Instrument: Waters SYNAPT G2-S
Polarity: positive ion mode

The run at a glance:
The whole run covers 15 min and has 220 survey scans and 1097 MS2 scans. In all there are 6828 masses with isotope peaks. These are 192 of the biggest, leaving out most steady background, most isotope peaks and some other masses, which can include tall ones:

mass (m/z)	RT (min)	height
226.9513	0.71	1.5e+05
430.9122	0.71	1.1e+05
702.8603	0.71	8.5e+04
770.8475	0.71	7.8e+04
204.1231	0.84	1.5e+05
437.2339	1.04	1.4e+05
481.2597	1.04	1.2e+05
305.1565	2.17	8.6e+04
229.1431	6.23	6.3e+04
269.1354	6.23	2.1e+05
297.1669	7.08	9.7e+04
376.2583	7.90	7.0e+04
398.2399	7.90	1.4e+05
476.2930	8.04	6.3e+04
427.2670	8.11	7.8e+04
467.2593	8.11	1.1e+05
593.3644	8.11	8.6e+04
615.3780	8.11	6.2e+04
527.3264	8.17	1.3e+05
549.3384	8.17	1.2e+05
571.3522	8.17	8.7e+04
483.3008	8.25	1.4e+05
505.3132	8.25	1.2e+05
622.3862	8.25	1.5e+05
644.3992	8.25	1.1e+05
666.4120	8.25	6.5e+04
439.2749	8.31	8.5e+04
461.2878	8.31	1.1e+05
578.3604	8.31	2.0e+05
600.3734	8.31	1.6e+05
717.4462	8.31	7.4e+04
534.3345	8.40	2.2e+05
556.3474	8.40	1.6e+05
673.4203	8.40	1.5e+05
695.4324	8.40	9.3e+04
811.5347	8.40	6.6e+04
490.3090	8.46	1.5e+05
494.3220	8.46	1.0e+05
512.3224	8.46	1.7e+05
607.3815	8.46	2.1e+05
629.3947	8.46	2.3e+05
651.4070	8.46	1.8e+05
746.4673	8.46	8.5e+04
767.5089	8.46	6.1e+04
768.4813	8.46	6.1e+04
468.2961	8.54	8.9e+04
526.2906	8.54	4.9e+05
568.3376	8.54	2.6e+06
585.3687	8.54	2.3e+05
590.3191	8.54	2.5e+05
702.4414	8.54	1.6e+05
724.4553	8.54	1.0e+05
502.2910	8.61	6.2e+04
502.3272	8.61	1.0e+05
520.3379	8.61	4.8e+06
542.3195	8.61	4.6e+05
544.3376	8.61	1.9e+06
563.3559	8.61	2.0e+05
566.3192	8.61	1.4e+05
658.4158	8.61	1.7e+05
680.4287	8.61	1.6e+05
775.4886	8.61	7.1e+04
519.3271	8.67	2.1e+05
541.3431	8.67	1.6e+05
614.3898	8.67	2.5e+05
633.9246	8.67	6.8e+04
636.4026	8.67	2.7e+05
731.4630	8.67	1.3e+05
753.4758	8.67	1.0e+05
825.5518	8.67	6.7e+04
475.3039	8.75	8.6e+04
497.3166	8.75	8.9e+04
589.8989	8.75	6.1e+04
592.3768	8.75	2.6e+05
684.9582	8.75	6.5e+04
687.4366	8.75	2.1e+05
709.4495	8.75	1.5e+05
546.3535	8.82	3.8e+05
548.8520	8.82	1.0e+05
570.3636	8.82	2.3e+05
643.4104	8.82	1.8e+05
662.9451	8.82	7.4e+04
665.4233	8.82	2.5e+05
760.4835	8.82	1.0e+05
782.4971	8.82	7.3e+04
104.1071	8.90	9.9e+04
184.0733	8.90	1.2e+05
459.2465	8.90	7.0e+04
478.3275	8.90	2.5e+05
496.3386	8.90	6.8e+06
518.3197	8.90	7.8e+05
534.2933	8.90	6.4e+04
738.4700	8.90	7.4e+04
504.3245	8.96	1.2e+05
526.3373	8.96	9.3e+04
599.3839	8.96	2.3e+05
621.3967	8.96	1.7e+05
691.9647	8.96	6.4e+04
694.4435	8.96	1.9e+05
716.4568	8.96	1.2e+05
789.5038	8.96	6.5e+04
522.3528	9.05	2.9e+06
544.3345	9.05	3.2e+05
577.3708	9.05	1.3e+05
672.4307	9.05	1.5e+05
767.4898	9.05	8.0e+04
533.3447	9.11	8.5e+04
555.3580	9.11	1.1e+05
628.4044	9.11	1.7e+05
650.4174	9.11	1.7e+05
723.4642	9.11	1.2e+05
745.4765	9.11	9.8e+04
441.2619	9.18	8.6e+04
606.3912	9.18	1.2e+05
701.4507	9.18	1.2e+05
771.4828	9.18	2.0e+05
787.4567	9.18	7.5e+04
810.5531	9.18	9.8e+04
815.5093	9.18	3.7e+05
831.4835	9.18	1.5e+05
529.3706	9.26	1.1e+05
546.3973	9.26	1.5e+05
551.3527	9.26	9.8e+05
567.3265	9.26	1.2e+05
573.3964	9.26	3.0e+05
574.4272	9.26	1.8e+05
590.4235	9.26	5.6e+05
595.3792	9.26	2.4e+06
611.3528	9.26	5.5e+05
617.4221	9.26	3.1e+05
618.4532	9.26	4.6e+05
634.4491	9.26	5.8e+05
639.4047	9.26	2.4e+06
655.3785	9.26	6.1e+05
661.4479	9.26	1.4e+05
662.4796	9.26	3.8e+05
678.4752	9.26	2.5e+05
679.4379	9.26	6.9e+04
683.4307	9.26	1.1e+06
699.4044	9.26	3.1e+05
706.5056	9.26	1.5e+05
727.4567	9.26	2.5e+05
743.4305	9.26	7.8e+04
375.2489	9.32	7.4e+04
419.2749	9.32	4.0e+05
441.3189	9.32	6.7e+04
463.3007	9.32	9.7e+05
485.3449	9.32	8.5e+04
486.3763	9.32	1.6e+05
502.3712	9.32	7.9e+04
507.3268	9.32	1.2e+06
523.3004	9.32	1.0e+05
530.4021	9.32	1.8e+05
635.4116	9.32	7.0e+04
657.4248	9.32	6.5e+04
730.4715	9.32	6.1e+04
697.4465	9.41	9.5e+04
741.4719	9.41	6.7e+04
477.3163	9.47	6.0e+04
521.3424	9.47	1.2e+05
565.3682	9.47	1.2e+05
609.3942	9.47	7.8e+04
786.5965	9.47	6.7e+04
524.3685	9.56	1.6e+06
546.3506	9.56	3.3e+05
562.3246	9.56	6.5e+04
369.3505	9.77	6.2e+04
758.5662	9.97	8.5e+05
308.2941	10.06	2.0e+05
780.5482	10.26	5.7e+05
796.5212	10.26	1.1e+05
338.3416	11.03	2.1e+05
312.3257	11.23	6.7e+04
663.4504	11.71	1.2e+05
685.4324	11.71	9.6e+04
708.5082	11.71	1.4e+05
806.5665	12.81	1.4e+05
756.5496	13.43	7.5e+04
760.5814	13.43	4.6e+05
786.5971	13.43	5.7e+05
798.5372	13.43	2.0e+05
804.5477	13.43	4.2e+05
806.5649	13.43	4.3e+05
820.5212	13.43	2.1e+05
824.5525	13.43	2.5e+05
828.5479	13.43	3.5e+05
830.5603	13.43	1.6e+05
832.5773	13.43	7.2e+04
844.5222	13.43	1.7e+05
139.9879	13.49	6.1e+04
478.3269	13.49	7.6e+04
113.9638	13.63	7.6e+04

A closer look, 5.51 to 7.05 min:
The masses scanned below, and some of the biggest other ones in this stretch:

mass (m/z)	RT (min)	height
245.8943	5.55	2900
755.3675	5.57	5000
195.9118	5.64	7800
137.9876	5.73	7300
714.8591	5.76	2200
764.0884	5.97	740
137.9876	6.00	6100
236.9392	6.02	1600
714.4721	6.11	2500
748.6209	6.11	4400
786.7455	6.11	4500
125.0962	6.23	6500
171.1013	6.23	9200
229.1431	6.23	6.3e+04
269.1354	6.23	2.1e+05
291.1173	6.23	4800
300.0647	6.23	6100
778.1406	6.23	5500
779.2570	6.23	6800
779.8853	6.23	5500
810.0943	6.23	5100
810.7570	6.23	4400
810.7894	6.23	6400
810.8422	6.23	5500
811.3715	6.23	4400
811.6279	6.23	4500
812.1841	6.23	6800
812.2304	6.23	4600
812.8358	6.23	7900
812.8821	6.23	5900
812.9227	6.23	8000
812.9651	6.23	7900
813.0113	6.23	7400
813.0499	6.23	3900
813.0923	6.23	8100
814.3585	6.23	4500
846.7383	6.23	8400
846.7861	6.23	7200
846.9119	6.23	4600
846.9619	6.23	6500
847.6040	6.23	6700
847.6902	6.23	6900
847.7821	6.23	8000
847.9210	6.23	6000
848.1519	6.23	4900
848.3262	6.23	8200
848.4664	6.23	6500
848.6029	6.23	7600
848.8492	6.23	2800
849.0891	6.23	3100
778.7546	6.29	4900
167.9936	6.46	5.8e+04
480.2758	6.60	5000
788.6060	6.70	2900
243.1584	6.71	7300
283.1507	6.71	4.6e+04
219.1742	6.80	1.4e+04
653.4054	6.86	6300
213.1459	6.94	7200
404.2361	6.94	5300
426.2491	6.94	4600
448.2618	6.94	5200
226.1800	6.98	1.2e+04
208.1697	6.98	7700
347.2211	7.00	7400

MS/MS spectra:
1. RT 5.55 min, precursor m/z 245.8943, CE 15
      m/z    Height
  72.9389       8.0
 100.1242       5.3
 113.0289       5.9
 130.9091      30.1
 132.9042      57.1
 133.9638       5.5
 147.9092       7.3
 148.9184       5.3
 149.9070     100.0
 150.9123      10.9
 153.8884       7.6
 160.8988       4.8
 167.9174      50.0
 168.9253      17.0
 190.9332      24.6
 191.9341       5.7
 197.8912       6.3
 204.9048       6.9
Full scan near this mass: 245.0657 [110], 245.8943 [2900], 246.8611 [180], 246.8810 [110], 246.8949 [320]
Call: Reads as inorganic or metal-containing ion.

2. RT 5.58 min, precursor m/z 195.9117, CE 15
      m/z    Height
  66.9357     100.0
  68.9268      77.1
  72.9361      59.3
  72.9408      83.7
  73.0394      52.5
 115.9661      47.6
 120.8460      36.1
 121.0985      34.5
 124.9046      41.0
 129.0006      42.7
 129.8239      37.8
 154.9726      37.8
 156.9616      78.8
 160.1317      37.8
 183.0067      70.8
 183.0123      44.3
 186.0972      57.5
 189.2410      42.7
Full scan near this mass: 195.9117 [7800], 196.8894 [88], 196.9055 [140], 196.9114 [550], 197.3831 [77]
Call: Reads as inorganic or metal-containing ion. A better scan would help confirm this.

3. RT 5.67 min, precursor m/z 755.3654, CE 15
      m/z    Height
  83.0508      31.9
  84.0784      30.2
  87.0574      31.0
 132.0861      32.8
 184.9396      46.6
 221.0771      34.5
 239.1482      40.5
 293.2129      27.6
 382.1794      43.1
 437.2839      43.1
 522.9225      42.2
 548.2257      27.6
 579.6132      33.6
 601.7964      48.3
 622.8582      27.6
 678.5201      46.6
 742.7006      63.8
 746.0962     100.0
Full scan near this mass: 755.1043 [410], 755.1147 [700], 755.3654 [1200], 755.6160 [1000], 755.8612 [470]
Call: Reads as multiply charged ion. Another ion of the same compound would help confirm this. The spectrum may be mixed.

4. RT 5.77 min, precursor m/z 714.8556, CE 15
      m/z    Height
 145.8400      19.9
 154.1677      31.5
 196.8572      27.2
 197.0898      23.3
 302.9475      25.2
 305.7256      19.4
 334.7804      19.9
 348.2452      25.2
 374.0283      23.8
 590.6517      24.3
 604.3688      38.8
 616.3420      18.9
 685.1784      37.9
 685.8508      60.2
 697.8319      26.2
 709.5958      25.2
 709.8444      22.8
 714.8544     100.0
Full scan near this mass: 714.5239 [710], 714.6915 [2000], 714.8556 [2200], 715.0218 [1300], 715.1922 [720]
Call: Precursor loses NH3 to 697.8319. The spectrum may be mixed.

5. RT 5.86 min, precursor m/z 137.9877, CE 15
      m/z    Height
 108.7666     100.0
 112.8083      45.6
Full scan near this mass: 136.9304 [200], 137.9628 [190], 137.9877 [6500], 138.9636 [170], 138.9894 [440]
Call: Reads as inorganic or metal-containing ion. A better scan would help confirm this.

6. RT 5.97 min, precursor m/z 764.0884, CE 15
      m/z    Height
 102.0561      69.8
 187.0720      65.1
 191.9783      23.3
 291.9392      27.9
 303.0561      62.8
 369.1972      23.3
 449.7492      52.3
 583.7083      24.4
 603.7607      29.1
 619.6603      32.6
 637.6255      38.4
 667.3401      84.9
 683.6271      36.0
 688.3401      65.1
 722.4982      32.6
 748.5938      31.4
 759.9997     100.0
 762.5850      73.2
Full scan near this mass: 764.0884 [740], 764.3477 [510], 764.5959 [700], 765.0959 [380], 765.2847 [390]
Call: Unassigned. The spectrum may be mixed.

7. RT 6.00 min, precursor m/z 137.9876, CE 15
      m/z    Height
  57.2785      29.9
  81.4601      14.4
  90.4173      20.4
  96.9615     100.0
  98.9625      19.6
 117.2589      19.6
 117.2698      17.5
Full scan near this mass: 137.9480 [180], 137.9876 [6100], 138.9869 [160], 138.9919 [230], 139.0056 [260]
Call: Reads as inorganic or metal-containing ion. A better scan would help confirm this.

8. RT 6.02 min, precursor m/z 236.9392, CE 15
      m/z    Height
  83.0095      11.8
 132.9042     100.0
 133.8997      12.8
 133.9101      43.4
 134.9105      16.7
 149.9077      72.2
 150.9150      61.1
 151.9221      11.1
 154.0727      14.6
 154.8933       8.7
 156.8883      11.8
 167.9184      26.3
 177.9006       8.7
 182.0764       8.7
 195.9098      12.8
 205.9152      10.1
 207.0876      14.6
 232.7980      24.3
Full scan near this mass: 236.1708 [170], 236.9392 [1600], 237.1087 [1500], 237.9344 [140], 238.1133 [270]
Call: Reads as inorganic or metal-containing ion. The spectrum may be mixed.

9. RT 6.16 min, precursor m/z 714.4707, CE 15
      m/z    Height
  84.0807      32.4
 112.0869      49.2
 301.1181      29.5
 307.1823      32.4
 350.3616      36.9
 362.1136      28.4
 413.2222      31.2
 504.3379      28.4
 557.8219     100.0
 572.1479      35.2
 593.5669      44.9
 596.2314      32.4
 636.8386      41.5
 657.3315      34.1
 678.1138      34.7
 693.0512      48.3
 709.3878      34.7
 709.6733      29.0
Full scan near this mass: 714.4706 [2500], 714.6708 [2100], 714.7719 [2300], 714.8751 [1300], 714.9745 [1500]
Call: No annotation. The spectrum may be mixed.

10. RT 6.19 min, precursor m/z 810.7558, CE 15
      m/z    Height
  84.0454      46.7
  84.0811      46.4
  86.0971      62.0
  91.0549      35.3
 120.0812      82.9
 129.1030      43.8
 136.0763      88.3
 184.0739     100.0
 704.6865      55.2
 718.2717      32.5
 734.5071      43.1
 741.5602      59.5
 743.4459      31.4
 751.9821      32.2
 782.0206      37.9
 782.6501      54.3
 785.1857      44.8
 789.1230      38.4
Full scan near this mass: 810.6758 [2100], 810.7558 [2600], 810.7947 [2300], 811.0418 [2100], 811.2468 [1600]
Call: No confident match or formula. The spectrum may be mixed.

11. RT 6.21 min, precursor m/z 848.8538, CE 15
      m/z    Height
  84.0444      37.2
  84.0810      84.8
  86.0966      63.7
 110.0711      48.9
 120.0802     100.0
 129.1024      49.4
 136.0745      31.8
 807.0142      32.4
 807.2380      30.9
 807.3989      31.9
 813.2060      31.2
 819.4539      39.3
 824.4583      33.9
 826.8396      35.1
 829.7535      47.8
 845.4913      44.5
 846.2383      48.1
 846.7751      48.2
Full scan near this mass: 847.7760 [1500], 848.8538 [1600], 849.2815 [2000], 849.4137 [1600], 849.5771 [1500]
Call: No confident match or formula. The spectrum may be mixed.

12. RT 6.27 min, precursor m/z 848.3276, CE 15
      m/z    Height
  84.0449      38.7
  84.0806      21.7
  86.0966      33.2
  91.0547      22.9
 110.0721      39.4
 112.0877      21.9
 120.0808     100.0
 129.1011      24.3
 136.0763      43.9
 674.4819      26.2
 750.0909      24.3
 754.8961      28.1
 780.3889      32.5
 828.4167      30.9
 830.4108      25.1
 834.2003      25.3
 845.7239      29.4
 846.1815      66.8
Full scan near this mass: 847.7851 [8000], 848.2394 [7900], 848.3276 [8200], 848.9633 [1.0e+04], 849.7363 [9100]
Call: Not annotated. The spectrum may be mixed.

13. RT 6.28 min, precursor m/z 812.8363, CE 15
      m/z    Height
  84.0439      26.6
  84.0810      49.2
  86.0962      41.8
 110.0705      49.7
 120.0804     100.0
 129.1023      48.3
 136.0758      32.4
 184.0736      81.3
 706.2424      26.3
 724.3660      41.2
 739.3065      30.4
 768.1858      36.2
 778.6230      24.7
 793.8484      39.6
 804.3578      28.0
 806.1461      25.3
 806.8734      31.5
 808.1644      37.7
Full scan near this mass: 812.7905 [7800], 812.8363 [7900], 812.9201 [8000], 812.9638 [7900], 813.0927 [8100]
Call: Unknown. The spectrum may be mixed.

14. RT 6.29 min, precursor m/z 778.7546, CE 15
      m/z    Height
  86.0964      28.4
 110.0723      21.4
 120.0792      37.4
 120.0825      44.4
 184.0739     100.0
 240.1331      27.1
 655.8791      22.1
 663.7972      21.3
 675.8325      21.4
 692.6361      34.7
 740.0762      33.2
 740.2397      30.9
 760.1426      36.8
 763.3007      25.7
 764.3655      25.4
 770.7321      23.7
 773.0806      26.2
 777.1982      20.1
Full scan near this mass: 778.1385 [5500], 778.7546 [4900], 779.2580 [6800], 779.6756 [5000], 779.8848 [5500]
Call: Not annotated. The spectrum may be mixed.

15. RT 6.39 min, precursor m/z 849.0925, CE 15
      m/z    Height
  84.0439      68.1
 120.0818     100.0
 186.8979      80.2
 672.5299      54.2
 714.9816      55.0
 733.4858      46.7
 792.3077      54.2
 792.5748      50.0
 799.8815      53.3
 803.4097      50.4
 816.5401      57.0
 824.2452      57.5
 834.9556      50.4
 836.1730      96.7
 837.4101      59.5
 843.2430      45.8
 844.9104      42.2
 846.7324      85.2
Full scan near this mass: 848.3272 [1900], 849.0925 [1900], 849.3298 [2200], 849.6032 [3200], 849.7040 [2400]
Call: Unassigned. The spectrum may be mixed.

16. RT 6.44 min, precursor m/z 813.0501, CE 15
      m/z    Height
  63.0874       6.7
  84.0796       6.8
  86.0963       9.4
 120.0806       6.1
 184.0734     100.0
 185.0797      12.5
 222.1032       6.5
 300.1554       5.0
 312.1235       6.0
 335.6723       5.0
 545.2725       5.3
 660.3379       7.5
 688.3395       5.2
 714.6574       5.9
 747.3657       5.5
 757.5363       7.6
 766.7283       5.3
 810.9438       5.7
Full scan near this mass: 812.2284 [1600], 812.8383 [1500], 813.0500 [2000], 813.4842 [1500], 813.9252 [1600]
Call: No confident match or formula. The spectrum may be mixed.

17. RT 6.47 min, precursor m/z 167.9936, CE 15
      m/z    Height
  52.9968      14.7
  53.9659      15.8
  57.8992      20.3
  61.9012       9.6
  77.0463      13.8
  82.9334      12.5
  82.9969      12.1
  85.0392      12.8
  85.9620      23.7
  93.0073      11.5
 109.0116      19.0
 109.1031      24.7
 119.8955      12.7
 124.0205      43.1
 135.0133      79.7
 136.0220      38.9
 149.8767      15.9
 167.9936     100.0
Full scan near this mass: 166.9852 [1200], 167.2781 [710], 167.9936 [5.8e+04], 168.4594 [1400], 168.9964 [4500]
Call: Tentatively 2-Mercaptobenzothiazole, Sc1nc2ccccc2s1 (C7H5NS2, [M+H]+).

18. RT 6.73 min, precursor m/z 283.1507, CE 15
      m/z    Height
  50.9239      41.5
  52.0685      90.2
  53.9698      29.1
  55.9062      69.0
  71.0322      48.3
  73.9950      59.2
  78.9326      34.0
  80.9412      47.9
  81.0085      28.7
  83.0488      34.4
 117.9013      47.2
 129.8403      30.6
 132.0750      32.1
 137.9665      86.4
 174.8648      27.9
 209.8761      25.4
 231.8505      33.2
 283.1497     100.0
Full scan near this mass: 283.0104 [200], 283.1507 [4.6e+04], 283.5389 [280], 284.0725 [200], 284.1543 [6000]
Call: Not annotated.

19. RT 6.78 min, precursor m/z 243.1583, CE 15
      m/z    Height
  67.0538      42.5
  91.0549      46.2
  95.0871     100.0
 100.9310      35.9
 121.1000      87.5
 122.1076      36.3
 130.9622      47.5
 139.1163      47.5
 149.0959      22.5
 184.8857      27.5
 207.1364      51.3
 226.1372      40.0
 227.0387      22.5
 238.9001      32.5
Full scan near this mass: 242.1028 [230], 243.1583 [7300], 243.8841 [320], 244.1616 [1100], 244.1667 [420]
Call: Tentative composition C13H23O4+. The call may need more than this one scan. Much of the strong signal is not assigned to this ion.

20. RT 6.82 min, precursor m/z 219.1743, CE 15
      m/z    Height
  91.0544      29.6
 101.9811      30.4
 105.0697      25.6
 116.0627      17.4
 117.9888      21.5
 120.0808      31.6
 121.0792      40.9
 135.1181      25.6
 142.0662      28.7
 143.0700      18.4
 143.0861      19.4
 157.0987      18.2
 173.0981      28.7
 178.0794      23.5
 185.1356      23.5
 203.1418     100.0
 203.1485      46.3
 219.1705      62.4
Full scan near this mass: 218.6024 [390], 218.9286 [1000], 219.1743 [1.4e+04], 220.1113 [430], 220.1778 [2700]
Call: Unknown.

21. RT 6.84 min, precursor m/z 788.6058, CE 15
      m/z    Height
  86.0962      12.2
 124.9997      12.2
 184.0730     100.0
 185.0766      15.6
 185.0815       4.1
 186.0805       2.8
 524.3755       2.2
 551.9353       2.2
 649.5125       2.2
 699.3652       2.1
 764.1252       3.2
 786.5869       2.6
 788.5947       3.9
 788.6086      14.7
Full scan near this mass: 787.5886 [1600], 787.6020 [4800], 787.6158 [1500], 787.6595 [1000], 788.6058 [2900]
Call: Ion formula C44H85NO8P+; adduct and structure open. Likely class: Glycerophospholipids. What was isolated is the M+2 isotope of that ion. The spectrum may be mixed.

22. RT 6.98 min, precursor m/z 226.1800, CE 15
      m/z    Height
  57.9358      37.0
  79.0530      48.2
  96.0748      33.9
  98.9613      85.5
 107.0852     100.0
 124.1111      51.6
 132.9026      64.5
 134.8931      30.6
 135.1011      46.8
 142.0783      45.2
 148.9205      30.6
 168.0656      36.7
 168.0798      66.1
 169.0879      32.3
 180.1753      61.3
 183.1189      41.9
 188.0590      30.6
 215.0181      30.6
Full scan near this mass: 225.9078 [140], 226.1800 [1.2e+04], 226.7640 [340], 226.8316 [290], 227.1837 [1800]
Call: Tentative composition C13H24NO2+. Much of the strong signal is not assigned to this ion.

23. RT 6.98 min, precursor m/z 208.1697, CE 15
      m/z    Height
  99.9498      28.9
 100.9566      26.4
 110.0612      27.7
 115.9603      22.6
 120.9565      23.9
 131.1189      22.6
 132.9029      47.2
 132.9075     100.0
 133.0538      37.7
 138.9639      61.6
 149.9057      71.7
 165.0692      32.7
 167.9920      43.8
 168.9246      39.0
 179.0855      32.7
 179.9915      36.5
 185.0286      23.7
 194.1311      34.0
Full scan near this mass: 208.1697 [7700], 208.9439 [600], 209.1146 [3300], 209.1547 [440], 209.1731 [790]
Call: Tentative composition C13H22NO+. Another ion of the same compound would help confirm this. Much of the strong signal is not assigned to this ion.

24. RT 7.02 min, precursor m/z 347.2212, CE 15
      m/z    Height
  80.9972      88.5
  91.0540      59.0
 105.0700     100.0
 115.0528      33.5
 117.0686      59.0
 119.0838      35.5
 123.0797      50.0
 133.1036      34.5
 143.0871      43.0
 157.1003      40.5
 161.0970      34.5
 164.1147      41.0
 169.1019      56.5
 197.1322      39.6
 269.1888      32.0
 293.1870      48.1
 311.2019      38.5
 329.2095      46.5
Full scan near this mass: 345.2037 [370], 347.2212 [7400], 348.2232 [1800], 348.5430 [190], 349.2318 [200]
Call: Likely Corticosterone, CC12CCC(=O)C=C1CCC1C2C(O)CC2(C)C(C(=O)CO)CCC12 or a close isomer (C21H30O4, [M+H]+). Likely class: Steroids and steroid derivatives.
Structure candidates for C21H30O4 [M+H]+, most likely first: Corticosterone, CC12CCC(=O)C=C1CCC1C2C(O)CC2(C)C(C(=O)CO)CCC12 (43%); 21-Deoxycortisol, CC(=O)C1(O)CCC2C3CCC4=CC(=O)CCC4(C)C3C(O)CC21C (15%); CC(=O)C1CCC2C3=CC(=O)C4CC(O)C(O)CC4(C)C3CCC12C (8%); 6beta,11alpha-Dihydroxyprogesterone, CC(=O)C1CCC2C3CC(O)C4=CC(=O)CCC4(C)C3C(O)CC12C (5%); 11alpha,15alpha-Dihydroxypregn-4-ene-3,20-dione, CC(=O)C1CC(O)C2C3CCC4=CC(=O)CCC4(C)C3C(O)CC12C (4%); something else (25%)
Annotated peaks: 80.9972 C4HO2+; 91.0540 C7H7+; 105.0700 C8H9+; 123.0797 C8H11O+; 157.1003 C12H13+; 161.0970 C11H13O+; 169.1019 C13H13+; 197.1322 C15H17+; 269.1888 C19H25O+; 311.2019 C21H27O2+; 329.2095 C21H29O3+

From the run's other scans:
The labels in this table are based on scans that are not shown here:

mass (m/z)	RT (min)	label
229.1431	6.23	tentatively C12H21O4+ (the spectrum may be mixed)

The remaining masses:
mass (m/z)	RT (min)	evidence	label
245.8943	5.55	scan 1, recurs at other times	probably an inorganic or metal-containing ion (perhaps background, or a peak's tail)
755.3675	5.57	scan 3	probably a multiply charged ion
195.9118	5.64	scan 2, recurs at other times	probably an inorganic or metal-containing ion (perhaps background, or a peak's tail)
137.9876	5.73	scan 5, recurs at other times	probably an inorganic or metal-containing ion (perhaps background, or a peak's tail)
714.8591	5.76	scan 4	unlabelled
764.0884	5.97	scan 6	unlabelled
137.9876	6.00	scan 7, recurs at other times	probably an inorganic or metal-containing ion (perhaps background, or a peak's tail)
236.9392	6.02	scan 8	probably an inorganic or metal-containing ion
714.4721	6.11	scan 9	unlabelled
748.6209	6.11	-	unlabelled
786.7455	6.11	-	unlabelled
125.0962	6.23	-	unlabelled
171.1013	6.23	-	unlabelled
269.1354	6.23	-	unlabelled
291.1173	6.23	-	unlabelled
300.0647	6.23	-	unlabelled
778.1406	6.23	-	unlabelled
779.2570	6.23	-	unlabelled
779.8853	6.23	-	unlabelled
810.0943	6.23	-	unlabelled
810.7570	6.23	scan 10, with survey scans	probably an isotope peak of 810.4286
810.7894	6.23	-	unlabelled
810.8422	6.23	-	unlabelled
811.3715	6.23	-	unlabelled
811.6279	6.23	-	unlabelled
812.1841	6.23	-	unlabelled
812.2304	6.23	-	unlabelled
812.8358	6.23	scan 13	unlabelled
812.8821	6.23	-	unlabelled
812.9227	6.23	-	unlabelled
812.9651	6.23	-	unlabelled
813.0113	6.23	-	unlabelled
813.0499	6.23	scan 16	unlabelled
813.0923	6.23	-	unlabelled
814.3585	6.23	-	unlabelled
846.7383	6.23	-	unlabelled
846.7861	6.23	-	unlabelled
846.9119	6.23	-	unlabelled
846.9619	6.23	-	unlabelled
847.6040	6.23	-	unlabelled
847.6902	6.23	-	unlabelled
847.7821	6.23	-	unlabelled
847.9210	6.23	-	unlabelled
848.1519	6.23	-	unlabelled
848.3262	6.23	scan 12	unlabelled
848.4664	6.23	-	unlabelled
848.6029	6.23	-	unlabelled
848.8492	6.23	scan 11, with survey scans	probably an isotope peak of 848.5195
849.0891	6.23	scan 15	unlabelled
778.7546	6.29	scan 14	unlabelled
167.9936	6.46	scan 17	tentatively 2-Mercaptobenzothiazole, C7H5NS2 [M+H]+, usually a lab contaminant
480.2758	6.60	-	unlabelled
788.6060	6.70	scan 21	perhaps an isotope peak of C44H85NO8P+
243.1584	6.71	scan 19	tentatively C13H23O4+ (the spectrum may be mixed)
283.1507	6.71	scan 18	unlabelled
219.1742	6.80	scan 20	unlabelled
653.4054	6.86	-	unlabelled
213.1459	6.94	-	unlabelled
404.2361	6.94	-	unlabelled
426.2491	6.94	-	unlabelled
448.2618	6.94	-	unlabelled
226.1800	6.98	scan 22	tentatively C13H24NO2+ (the spectrum may be mixed)
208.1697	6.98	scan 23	tentatively C13H22NO+ (the spectrum may be mixed)
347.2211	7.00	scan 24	likely Corticosterone or an isomer, C21H30O4 [M+H]+